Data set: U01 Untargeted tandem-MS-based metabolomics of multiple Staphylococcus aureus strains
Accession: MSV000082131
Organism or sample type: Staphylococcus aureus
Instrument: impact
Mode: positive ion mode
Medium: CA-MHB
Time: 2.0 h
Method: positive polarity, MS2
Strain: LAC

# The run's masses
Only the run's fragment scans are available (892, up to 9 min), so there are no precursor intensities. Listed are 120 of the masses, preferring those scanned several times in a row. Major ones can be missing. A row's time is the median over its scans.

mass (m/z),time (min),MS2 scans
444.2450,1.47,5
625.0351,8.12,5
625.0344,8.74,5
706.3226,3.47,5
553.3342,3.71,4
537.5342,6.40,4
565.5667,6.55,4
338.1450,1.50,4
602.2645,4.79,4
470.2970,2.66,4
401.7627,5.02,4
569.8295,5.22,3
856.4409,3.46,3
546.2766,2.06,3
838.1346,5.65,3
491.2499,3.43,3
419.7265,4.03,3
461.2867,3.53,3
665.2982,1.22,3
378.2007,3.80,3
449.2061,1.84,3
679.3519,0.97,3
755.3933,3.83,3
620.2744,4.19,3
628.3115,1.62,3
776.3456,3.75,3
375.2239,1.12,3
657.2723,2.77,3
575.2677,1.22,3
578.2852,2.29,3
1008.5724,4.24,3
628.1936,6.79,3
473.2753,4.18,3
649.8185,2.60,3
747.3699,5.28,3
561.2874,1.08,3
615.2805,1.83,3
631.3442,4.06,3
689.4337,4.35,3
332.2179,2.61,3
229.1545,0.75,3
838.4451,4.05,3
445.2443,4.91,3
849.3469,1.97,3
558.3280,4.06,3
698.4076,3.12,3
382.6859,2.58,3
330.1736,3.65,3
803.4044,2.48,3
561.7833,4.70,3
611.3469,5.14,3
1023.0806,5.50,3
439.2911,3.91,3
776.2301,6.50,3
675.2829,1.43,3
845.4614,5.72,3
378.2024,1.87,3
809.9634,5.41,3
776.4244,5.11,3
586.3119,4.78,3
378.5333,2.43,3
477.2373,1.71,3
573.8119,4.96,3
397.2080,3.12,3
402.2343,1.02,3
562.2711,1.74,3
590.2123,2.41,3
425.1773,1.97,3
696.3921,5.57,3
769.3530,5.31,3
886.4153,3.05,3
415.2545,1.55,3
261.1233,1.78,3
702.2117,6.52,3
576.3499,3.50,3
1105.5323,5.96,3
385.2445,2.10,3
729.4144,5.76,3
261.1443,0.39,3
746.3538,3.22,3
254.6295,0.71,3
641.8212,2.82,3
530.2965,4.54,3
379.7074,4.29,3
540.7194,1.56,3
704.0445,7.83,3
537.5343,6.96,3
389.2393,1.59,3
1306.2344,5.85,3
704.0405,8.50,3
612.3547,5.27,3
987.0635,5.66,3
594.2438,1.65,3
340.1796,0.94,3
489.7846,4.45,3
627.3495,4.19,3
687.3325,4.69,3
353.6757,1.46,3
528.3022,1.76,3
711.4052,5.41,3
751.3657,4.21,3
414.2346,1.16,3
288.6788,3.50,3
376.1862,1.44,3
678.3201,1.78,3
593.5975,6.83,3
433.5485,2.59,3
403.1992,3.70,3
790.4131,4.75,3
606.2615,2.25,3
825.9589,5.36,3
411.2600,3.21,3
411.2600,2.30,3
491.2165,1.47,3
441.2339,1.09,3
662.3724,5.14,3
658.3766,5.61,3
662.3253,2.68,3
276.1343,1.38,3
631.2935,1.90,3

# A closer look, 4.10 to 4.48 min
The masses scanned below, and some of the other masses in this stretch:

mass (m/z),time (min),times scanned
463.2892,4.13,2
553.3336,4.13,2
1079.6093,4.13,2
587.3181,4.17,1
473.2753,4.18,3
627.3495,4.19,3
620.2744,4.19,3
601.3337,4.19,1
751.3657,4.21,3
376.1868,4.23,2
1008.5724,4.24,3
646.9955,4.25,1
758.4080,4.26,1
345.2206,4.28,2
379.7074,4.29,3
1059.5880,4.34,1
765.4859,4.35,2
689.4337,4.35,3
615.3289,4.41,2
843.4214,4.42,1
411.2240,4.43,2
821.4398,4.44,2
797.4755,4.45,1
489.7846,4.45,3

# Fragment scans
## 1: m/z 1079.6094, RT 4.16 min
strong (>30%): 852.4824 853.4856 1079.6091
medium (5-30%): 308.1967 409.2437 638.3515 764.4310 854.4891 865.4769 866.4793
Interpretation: [M+H]+ of C49H82N12O15; a weak lead is CCC(C)C(NC(=O)C(N)CC(N)=O)C(=O)N1CCCC1C(=O)N1CCCC1C(=O)NC(CC(C)C)C(=O)NC(C(=O)NC(CCC(N)=O)C(=O)NC(C(=O)N1CCCC1C(=O)NC(C(=O)O)C(C)C)C(C)O)C(C)O or something close to it. Class: Polypeptides.
Possible structures for C49H82N12O15 [M+H]+ (probability):
  CCC(C)C(NC(=O)C(N)CC(N)=O)C(=O)N1CCCC1C(=O)N1CCCC1C(=O)NC(CC(C)C)C(=O)NC(C(=O)NC(CCC(N)=O)C(=O)NC(C(=O)N1CCCC1C(=O)NC(C(=O)O)C(C)C)C(C)O)C(C)O 0.34
  CC(C)CC(NC(=O)C1CCCN1C(=O)C1CCCN1C(=O)C(CC(C)C)NC(=O)C(N)CC(N)=O)C(=O)NC(C(=O)NC(CCC(N)=O)C(=O)NC(C(=O)N1CCCC1C(=O)NC(C(=O)O)C(C)C)C(C)O)C(C)O (in silico) 0.03
  other 0.63

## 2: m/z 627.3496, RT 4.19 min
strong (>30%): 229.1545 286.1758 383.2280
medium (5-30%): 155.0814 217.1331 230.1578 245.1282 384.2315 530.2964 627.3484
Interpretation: Likely Isoleucine, L-prolyl-phenylalanyl-prolylglycyl-prolyl-, CCC(C)C(NC(=O)C1CCCN1C(=O)CNC(=O)C1CCCN1C(=O)C(Cc1ccccc1)NC(=O)C1CCCN1)C(=O)O or a close isomer (C32H46N6O7, [M+H]+). Class: Polypeptides.
Peak formulas, by exact mass:
  m/z 155.0814 C7H11N2O2+
  m/z 217.1331 C13H17N2O+
  m/z 229.1545 C11H21N2O3+
  m/z 245.1282 C14H17N2O2+
  m/z 286.1758 C13H24N3O4+
  m/z 530.2964 C27H40N5O6+ (loss of C5H7NO)
  m/z 627.3484 precursor

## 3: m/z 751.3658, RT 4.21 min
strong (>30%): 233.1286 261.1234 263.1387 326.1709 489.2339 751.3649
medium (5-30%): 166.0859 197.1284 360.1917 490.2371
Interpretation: Likely CC(C)C(NC(=O)C1CCCN1C(=O)C(N)Cc1ccc(O)cc1)C(=O)NC(CCC(=O)O)C(=O)N1CCCC1C(=O)NC(Cc1ccccc1)C(=O)O or a close isomer (C38H50N6O10, [M+H]+). Class: Carboxylic acids and derivatives.
Peak formulas, by exact mass:
  m/z 166.0859 C9H12NO2+
  m/z 197.1284 C10H17N2O2+
  m/z 233.1286 C13H17N2O2+
  m/z 261.1234 C14H17N2O3+
  m/z 263.1387 C14H19N2O3+
  m/z 751.3649 precursor

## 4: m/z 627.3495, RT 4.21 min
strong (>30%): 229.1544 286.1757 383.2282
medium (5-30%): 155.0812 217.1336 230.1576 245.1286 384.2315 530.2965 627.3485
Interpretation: Likely Isoleucine, L-prolyl-phenylalanyl-prolylglycyl-prolyl-, CCC(C)C(NC(=O)C1CCCN1C(=O)CNC(=O)C1CCCN1C(=O)C(Cc1ccccc1)NC(=O)C1CCCN1)C(=O)O or a close isomer (C32H46N6O7, [M+H]+). Class: Polypeptides.
Peak formulas, by exact mass:
  m/z 155.0812 C7H11N2O2+
  m/z 217.1336 C13H17N2O+
  m/z 229.1544 C11H21N2O3+
  m/z 245.1286 C14H17N2O2+
  m/z 286.1757 C13H24N3O4+
  m/z 530.2965 C27H40N5O6+ (loss of C5H7NO)
  m/z 627.3485 precursor

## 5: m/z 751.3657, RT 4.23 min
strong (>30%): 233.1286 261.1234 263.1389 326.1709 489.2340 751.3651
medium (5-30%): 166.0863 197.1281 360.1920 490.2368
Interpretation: Likely CC(C)C(NC(=O)C1CCCN1C(=O)C(N)Cc1ccc(O)cc1)C(=O)NC(CCC(=O)O)C(=O)N1CCCC1C(=O)NC(Cc1ccccc1)C(=O)O or a close isomer (C38H50N6O10, [M+H]+). Class: Carboxylic acids and derivatives.
Peak formulas, by exact mass:
  m/z 166.0863 C9H12NO2+
  m/z 197.1281 C10H17N2O2+
  m/z 233.1286 C13H17N2O2+
  m/z 261.1234 C14H17N2O3+
  m/z 263.1389 C14H19N2O3+
  m/z 751.3651 precursor

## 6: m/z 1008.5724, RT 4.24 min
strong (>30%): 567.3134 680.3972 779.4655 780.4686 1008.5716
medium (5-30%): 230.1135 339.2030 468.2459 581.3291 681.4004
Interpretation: [M+H]+ of C46H77N11O14; a weak lead is CCC(C)C(NC(=O)C(CCC(=O)O)NC(=O)C(CC(C)C)NC(=O)C(CCC(N)=O)NC(=O)C1CCCN1C(=O)C(N)C(C)C)C(=O)NC(C(=O)N1CCCC1C(=O)NC(CC(N)=O)C(=O)O)C(C)C or something close to it.

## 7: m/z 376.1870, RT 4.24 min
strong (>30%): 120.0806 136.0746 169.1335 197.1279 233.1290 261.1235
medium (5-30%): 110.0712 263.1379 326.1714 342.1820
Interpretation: Small ions: 120.0806 C8H10N+. Ranked ion formulas (unconfirmed): C19H26N3O5+, score 0.27.

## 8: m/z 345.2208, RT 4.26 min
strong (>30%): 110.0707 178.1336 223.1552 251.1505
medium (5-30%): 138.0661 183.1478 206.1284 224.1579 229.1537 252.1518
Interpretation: Reads as magnesium adduct ion (MgC13H34N2O5Na+).

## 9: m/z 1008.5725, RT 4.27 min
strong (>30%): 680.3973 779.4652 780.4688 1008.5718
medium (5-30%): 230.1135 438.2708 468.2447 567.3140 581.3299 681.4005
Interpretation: [M+H]+ of C46H77N11O14; a weak lead is CCC(C)C(NC(=O)C(CCC(=O)O)NC(=O)C(CC(C)C)NC(=O)C(CCC(N)=O)NC(=O)C1CCCN1C(=O)C(N)C(C)C)C(=O)NC(C(=O)N1CCCC1C(=O)NC(CC(N)=O)C(=O)O)C(C)C or something close to it.

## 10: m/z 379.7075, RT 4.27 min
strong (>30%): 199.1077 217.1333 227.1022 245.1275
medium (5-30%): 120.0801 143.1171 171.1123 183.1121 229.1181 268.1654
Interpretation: Small ions: 120.0801 C8H10N+.

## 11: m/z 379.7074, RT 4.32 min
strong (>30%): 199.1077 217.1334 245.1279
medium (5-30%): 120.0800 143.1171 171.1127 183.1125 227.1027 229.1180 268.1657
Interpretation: Small ions: 120.0800 C8H10N+.

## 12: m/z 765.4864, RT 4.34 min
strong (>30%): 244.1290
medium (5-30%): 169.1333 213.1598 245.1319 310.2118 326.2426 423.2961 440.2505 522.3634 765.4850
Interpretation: Likely formula C37H64N8O9 ([M+H]+, ion C37H65N8O9+).
Peak formulas, by exact mass:
  m/z 169.1333 C9H17N2O+
  m/z 213.1598 C11H21N2O2+
  m/z 310.2118 C16H28N3O3+
  m/z 326.2426 C17H32N3O3+
  m/z 765.4850 precursor

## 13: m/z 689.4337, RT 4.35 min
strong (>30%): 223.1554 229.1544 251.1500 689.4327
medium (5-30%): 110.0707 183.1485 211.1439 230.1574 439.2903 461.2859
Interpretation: [M+H]+ of C34H56N8O7; a weak lead is CC(C)CC(NC(=O)C1CCCN1C(=O)C(CC(C)C)NC(=O)C1CCCN1C(=O)C(CC(C)C)NC(=O)C(N)Cc1cnc[nH]1)C(=O)O or something close to it.
Possible structures for C34H56N8O7 [M+H]+ (probability):
  CC(C)CC(NC(=O)C1CCCN1C(=O)C(CC(C)C)NC(=O)C1CCCN1C(=O)C(CC(C)C)NC(=O)C(N)Cc1cnc[nH]1)C(=O)O 0.31
  CC(C)CC(N)C(=O)NC(Cc1cnc[nH]1)C(=O)NC(CC(C)C)C(=O)N1CCCC1C(=O)NC(CC(C)C)C(=O)N1CCCC1C(=O)O 0.04
  other 0.65
Peak formulas, by exact mass:
  m/z 110.0707 C5H8N3+
  m/z 183.1485 C10H19N2O+
  m/z 211.1439 C11H19N2O2+
  m/z 229.1544 C11H21N2O3+
  m/z 251.1500 C12H19N4O2+
  m/z 689.4327 precursor

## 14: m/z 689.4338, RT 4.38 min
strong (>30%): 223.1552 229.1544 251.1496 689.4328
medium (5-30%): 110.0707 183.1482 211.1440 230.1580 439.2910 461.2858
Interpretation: [M+H]+ of C34H56N8O7; a weak lead is CC(C)CC(NC(=O)C1CCCN1C(=O)C(CC(C)C)NC(=O)C1CCCN1C(=O)C(CC(C)C)NC(=O)C(N)Cc1cnc[nH]1)C(=O)O or something close to it.
Possible structures for C34H56N8O7 [M+H]+ (probability):
  CC(C)CC(NC(=O)C1CCCN1C(=O)C(CC(C)C)NC(=O)C1CCCN1C(=O)C(CC(C)C)NC(=O)C(N)Cc1cnc[nH]1)C(=O)O 0.31
  CC(C)CC(N)C(=O)NC(Cc1cnc[nH]1)C(=O)NC(CC(C)C)C(=O)N1CCCC1C(=O)NC(CC(C)C)C(=O)N1CCCC1C(=O)O 0.04
  other 0.65
Peak formulas, by exact mass:
  m/z 110.0707 C5H8N3+
  m/z 183.1482 C10H19N2O+
  m/z 211.1440 C11H19N2O2+
  m/z 223.1552 C11H19N4O+
  m/z 229.1544 C11H21N2O3+
  m/z 689.4328 precursor

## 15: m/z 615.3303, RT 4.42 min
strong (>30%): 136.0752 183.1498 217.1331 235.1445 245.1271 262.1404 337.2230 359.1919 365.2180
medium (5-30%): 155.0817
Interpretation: Tentative composition C27H47N6O10+. This spectrum alone may not be enough to confirm it.
Peak formulas, by exact mass:
  m/z 136.0752 C8H10NO+
  m/z 155.0817 C7H11N2O2+
  m/z 183.1498 C10H19N2O+
  m/z 217.1331 C13H17N2O+
  m/z 235.1445 C13H19N2O2+
  m/z 245.1271 C14H17N2O2+

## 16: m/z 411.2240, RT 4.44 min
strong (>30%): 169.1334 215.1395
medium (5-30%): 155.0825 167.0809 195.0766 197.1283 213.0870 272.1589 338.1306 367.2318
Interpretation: Neutral losses: CO2 to 367.2318. Ranked ion formulas (unconfirmed): C19H31N4O6+, score 0.09.

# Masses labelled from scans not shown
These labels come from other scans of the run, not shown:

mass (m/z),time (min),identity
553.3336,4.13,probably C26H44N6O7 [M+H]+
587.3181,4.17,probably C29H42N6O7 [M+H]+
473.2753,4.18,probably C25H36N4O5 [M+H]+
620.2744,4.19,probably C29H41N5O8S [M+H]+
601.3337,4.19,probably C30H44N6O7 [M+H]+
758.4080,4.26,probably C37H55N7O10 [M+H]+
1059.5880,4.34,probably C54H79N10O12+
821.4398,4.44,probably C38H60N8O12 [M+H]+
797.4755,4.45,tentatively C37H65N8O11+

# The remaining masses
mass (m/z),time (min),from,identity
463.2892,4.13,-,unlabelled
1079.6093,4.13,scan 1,"tentatively CCC(C)C(NC(=O)C(N)CC(N)=O)C(=O)N1CCCC1C(=O)N1CCCC1C(=O)NC(CC(C)C)C(=O)NC(C(=O)NC(CCC(N)=O)C(=O)NC(C(=O)N1CCCC1C(=O)NC(C(=O)O)C(C)C)C(C)O)C(C)O or an isomer, C49H82N12O15 [M+H]+"
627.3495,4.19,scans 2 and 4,"likely Isoleucine, L-prolyl-phenylalanyl-prolylglycyl-prolyl- or an isomer, C32H46N6O7 [M+H]+"
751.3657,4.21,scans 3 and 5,"likely CC(C)C(NC(=O)C1CCCN1C(=O)C(N)Cc1ccc(O)cc1)C(=O)NC(CCC(=O)O)C(=O)N1CCCC1C(=O)NC(Cc1ccccc1)C(=O)O or an isomer, C38H50N6O10 [M+H]+"
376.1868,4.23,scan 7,unlabelled
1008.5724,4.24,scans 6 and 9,"tentatively CCC(C)C(NC(=O)C(CCC(=O)O)NC(=O)C(CC(C)C)NC(=O)C(CCC(N)=O)NC(=O)C1CCCN1C(=O)C(N)C(C)C)C(=O)NC(C(=O)N1CCCC1C(=O)NC(CC(N)=O)C(=O)O)C(C)C or an isomer, C46H77N11O14 [M+H]+"
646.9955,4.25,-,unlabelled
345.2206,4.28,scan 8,probably a magnesium adduct ion
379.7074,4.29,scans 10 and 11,unlabelled
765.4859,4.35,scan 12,probably C37H64N8O9 [M+H]+
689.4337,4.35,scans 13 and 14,"tentatively CC(C)CC(NC(=O)C1CCCN1C(=O)C(CC(C)C)NC(=O)C1CCCN1C(=O)C(CC(C)C)NC(=O)C(N)Cc1cnc[nH]1)C(=O)O or an isomer, C34H56N8O7 [M+H]+"
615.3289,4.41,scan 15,tentatively C27H47N6O10+
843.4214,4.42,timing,probably [M+Na]+ of the molecule that gives 821.4398 (C38H60N8O12)
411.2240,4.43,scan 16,unlabelled
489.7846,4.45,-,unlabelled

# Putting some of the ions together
- At 4.44 min, 2 masses probably come from one molecule, C38H60N8O12: 821.4398 [M+H]+ and 843.4214 [M+Na]+.